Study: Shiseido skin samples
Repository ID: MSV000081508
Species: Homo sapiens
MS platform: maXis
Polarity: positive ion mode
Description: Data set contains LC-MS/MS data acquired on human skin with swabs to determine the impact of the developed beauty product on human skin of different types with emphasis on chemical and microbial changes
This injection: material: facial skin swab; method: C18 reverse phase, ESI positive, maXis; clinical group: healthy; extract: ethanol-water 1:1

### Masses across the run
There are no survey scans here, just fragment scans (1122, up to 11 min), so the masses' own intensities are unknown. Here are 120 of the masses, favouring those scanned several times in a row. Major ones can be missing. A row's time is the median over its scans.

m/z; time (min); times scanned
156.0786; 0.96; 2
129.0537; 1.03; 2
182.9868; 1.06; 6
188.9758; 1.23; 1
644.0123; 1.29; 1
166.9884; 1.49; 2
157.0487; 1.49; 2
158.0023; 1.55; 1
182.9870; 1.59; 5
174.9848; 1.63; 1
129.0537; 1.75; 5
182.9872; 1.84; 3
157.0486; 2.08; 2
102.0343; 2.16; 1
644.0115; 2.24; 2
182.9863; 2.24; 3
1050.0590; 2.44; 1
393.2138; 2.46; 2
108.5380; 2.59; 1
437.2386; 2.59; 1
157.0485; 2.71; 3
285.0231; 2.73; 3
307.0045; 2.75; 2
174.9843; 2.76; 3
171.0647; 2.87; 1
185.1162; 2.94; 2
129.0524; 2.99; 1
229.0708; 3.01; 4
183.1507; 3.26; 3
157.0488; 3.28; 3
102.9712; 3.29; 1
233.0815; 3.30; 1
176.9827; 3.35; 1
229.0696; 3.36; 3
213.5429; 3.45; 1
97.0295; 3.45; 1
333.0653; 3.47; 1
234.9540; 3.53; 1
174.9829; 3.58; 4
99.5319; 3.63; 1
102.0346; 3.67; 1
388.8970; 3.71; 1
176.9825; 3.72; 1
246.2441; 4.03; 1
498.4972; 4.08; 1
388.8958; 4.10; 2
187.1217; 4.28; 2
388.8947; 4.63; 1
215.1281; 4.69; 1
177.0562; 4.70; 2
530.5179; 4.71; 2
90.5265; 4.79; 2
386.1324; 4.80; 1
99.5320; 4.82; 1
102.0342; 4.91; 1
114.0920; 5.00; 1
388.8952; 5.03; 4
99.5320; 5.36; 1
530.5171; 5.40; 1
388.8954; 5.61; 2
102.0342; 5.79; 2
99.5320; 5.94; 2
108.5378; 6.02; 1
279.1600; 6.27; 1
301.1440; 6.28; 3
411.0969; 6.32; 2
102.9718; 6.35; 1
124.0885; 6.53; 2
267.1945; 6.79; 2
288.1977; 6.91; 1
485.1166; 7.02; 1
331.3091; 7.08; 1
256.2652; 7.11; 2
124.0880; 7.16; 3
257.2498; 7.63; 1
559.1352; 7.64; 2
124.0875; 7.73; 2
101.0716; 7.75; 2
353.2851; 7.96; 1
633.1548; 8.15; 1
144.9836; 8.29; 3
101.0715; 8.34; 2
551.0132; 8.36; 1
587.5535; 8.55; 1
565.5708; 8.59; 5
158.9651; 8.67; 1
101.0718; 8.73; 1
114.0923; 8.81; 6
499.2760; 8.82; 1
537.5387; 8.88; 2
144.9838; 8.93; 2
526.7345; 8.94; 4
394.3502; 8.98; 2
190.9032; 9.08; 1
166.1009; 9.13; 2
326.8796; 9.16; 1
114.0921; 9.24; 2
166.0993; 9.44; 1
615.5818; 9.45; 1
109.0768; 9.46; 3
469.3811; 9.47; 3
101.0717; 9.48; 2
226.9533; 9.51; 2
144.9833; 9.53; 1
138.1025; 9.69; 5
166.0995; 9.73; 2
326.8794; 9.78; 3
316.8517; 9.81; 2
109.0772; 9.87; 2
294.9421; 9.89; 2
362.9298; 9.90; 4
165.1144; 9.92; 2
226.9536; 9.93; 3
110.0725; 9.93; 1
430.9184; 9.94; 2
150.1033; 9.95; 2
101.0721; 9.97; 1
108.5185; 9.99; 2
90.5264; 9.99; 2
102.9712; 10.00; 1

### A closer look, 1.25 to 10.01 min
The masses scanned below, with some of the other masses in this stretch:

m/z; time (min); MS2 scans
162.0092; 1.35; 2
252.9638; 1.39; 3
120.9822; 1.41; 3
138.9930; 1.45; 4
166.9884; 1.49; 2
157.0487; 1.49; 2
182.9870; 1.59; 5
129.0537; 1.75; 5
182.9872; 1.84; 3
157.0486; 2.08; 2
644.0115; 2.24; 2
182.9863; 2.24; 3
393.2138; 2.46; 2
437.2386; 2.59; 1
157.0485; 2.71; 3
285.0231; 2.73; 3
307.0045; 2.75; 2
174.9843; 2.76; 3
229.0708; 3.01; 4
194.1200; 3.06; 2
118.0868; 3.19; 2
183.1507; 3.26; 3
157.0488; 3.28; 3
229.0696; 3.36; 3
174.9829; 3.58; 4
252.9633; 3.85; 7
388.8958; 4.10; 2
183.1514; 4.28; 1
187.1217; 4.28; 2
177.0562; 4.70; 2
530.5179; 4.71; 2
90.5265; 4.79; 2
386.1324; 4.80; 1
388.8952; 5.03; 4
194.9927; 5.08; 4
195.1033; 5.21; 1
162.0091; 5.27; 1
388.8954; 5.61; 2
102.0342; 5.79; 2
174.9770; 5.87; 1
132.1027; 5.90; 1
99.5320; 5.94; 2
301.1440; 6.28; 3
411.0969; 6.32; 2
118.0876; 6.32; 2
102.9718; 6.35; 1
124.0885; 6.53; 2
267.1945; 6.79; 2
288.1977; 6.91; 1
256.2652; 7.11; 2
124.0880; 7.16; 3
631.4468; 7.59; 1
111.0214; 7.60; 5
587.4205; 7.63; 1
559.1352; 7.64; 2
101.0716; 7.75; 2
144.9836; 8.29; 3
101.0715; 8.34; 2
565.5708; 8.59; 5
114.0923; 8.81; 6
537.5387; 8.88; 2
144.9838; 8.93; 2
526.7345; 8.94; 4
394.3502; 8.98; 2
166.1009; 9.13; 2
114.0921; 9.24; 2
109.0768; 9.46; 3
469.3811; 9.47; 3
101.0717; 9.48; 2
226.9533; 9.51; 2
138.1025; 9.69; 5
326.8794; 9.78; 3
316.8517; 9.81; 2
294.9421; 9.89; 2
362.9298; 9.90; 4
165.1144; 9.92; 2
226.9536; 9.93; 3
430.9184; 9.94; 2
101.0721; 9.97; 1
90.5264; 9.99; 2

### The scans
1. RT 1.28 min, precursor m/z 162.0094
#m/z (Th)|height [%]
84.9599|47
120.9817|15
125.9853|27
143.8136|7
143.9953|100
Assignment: Likely inorganic or metal-containing ion.

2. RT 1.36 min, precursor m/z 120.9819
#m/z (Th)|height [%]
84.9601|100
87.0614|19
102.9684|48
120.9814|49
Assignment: Likely inorganic or metal-containing ion.

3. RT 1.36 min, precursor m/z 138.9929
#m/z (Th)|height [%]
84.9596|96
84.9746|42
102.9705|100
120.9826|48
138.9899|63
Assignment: Probably not a sample metabolite as such: calcium adduct ion, CaCH7O5+.

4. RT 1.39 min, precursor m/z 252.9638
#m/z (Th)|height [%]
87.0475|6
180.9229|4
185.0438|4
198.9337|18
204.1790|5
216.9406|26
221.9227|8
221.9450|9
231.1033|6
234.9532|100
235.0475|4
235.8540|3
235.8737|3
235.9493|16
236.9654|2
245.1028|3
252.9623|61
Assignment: Likely inorganic or metal-containing ion.

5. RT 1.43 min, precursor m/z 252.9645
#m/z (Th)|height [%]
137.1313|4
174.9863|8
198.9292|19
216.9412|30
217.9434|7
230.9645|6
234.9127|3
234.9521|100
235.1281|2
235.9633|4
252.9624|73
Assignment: Likely inorganic or metal-containing ion.

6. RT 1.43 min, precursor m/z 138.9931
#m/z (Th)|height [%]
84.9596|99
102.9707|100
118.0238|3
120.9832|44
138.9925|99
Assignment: Probably not a sample metabolite as such: calcium adduct ion, CaCH7O5+.

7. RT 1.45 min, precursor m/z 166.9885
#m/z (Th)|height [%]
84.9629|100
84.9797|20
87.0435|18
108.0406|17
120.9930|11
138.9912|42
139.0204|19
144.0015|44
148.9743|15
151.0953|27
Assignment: Likely inorganic or metal-containing ion. This scan alone may not settle the call.

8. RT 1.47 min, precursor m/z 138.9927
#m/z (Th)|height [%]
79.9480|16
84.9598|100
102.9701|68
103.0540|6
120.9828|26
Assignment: Probably not a sample metabolite as such: calcium adduct ion, CaCH7O5+.

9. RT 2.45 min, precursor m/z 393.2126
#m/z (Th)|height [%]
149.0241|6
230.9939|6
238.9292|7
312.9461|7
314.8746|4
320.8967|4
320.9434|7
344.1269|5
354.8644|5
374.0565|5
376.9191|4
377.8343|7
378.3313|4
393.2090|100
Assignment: Ion formula probably C16H34NaO9+. This ion alone may not settle the call.

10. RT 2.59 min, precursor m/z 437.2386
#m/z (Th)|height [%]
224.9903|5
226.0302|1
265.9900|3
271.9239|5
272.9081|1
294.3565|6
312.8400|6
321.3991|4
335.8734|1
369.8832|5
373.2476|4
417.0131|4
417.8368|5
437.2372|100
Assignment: The ion is C18H38NaO10+. This ion alone may not settle the call.

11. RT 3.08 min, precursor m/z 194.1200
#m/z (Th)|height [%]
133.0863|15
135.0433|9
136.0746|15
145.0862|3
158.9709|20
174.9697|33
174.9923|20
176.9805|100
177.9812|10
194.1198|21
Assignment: Likely inorganic or metal-containing ion.

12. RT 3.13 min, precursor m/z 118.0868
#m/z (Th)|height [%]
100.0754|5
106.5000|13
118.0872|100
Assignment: Ion formula probably C5H12NO2+. This scan alone may not settle the call.

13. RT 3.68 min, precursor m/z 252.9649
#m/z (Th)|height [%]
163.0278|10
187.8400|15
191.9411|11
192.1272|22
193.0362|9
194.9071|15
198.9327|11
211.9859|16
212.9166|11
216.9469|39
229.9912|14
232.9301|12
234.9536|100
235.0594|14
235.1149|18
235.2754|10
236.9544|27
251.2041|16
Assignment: Likely inorganic or metal-containing ion. This scan alone may not settle the call.

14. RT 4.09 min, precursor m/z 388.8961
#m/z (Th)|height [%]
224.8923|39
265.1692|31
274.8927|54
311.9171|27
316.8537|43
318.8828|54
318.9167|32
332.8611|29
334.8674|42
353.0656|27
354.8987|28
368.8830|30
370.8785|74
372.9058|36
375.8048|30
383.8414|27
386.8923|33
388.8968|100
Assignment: Precursor loses 3 H2O to 334.8674.

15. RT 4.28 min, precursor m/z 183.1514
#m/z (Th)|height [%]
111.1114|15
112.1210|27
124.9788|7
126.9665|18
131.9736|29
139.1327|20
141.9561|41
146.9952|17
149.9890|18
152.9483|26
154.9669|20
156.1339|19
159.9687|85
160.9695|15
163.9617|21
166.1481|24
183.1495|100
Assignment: Ion formula probably C10H19N2O+. This scan alone may not settle the call. Some main peaks are unassigned, so the spectrum may be mixed.

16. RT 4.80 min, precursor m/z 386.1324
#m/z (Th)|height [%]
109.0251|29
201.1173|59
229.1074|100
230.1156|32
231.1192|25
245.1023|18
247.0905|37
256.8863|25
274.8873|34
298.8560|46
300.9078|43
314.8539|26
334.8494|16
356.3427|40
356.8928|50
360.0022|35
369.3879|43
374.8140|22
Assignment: Ion formula probably C18H20N5O3S+. This scan alone may not settle the call.

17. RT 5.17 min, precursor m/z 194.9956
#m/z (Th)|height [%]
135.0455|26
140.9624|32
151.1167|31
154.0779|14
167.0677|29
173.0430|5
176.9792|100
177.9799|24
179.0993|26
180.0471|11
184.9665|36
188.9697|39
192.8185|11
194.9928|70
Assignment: Likely inorganic or metal-containing ion. This scan alone may not settle the call.

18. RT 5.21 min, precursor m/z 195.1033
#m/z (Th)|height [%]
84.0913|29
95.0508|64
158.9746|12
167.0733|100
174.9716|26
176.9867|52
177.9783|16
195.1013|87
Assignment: The ion is C11H15O3+. This scan alone may not settle the call.

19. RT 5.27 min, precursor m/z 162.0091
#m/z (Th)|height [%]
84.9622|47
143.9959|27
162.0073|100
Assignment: Likely inorganic or metal-containing ion. This scan alone may not settle the call.

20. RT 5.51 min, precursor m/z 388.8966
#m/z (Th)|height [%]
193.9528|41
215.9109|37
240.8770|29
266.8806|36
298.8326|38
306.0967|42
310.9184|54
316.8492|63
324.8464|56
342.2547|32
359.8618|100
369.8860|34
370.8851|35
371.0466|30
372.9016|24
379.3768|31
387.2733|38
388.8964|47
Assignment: Precursor loses H2O to 370.8851.

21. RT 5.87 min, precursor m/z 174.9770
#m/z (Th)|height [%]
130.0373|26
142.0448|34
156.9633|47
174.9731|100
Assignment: Likely inorganic or metal-containing ion. This scan alone may not settle the call.

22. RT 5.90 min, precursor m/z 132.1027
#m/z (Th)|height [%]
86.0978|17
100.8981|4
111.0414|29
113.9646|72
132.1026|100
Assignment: Ion C6H14NO2+, likely [M+H]+ of C6H13NO2; structure open.

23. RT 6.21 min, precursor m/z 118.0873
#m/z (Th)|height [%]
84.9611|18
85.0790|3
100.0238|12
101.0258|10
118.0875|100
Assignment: Ion formula probably C5H12NO2+.

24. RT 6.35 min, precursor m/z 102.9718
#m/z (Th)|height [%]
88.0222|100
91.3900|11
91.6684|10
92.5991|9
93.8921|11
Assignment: Likely inorganic or metal-containing ion. This scan alone may not settle the call.

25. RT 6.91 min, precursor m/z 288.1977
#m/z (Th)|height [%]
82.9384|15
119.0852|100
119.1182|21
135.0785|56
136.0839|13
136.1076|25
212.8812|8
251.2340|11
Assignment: The ion is C18H26NO2+. This scan alone may not settle the call. Some main peaks are unassigned, so the spectrum may be mixed.

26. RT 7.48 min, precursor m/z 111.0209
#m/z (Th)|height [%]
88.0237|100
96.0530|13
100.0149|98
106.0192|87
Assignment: Ion formula probably C2H8O3P+. Some main peaks are unassigned, so the spectrum may be mixed.

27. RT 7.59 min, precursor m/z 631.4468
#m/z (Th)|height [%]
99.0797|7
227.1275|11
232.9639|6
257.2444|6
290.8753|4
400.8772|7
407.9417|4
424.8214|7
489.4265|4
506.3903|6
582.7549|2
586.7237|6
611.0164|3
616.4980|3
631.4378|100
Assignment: Ion formula probably C32H64NaO10+. This ion alone may not settle the call.

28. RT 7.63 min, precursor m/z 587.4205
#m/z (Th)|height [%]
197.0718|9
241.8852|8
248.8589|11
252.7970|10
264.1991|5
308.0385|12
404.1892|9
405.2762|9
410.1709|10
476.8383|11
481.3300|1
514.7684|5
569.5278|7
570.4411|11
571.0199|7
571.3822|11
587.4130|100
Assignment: Ion formula probably C30H60NaO9+. This ion alone may not settle the call.

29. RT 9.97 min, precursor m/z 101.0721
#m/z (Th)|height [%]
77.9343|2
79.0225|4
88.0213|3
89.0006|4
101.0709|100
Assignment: Ion formula probably C4H9N2O+. This scan alone may not settle the call.

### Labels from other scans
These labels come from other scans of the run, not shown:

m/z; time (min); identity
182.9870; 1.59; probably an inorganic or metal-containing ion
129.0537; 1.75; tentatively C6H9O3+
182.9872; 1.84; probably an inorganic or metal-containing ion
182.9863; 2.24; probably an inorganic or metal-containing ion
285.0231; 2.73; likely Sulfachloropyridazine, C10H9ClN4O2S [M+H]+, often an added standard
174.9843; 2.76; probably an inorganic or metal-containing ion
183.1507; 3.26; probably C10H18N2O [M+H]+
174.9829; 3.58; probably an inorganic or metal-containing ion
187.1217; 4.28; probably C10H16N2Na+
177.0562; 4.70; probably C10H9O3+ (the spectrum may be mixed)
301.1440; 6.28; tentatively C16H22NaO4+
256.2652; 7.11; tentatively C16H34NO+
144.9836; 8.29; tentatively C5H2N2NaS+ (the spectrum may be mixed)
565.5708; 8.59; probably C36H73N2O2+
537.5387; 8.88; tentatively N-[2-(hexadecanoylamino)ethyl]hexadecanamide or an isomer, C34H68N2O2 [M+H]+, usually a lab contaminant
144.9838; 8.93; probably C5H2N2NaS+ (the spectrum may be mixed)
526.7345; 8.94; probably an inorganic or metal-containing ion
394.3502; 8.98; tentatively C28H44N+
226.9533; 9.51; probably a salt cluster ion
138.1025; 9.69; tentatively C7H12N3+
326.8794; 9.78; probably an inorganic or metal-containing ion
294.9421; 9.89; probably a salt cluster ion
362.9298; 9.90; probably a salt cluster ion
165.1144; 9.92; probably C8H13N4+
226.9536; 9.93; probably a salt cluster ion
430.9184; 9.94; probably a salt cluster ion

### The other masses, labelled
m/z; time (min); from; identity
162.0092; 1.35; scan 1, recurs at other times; probably an inorganic or metal-containing ion (perhaps background, or a peak's tail)
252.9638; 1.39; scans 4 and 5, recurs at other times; probably an inorganic or metal-containing ion (perhaps background, or a peak's tail)
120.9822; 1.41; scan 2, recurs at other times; probably an inorganic or metal-containing ion (perhaps background, or a peak's tail)
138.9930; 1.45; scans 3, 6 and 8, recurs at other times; probably a calcium adduct ion (perhaps background, or a peak's tail)
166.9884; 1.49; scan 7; probably an inorganic or metal-containing ion
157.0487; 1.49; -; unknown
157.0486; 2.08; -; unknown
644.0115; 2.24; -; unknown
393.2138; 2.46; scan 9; tentatively C16H34NaO9+
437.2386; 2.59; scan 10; probably C18H38NaO10+
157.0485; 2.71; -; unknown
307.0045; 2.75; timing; probably [M+Na]+ of the molecule that gives 285.0231 (likely Sulfachloropyridazine), often an added standard
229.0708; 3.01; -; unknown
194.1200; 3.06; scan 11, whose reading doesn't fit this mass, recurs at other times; unknown (perhaps background, or a peak's tail)
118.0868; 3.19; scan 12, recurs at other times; tentatively C5H12NO2+ (perhaps background, or a peak's tail)
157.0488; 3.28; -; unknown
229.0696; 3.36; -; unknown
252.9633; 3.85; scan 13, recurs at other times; probably an inorganic or metal-containing ion (perhaps background, or a peak's tail)
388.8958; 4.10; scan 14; unknown
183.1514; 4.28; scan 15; tentatively C10H19N2O+ (the spectrum may be mixed)
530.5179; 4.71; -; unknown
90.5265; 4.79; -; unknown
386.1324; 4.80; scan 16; tentatively C18H20N5O3S+
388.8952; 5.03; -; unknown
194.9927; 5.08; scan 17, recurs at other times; probably an inorganic or metal-containing ion (perhaps background, or a peak's tail)
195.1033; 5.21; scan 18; probably C11H15O3+
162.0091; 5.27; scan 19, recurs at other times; probably an inorganic or metal-containing ion (perhaps background, or a peak's tail)
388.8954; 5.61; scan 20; unknown
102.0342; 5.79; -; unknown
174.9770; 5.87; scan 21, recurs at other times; probably an inorganic or metal-containing ion (perhaps background, or a peak's tail)
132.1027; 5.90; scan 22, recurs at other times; probably C6H13NO2 [M+H]+ (perhaps background, or a peak's tail)
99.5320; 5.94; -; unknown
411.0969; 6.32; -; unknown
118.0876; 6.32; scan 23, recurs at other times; tentatively C5H12NO2+ (perhaps background, or a peak's tail)
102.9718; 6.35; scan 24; probably an inorganic or metal-containing ion
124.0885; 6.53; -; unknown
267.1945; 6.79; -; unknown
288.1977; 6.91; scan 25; probably C18H26NO2+ (the spectrum may be mixed)
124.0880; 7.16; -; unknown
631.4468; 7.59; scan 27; tentatively C32H64NaO10+
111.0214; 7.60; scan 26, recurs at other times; tentatively C2H8O3P+ (the spectrum may be mixed) (perhaps background, or a peak's tail)
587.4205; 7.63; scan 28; tentatively C30H60NaO9+
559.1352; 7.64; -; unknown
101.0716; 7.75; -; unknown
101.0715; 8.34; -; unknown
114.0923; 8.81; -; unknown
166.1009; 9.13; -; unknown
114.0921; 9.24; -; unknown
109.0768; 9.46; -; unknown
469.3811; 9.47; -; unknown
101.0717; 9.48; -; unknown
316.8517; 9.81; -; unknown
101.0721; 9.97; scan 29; tentatively C4H9N2O+
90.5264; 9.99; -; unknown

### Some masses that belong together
- At 2.73 min, 2 masses probably come from one molecule, likely Sulfachloropyridazine (C10H9ClN4O2S), often an added standard: 285.0231 [M+H]+ and 307.0045 [M+Na]+.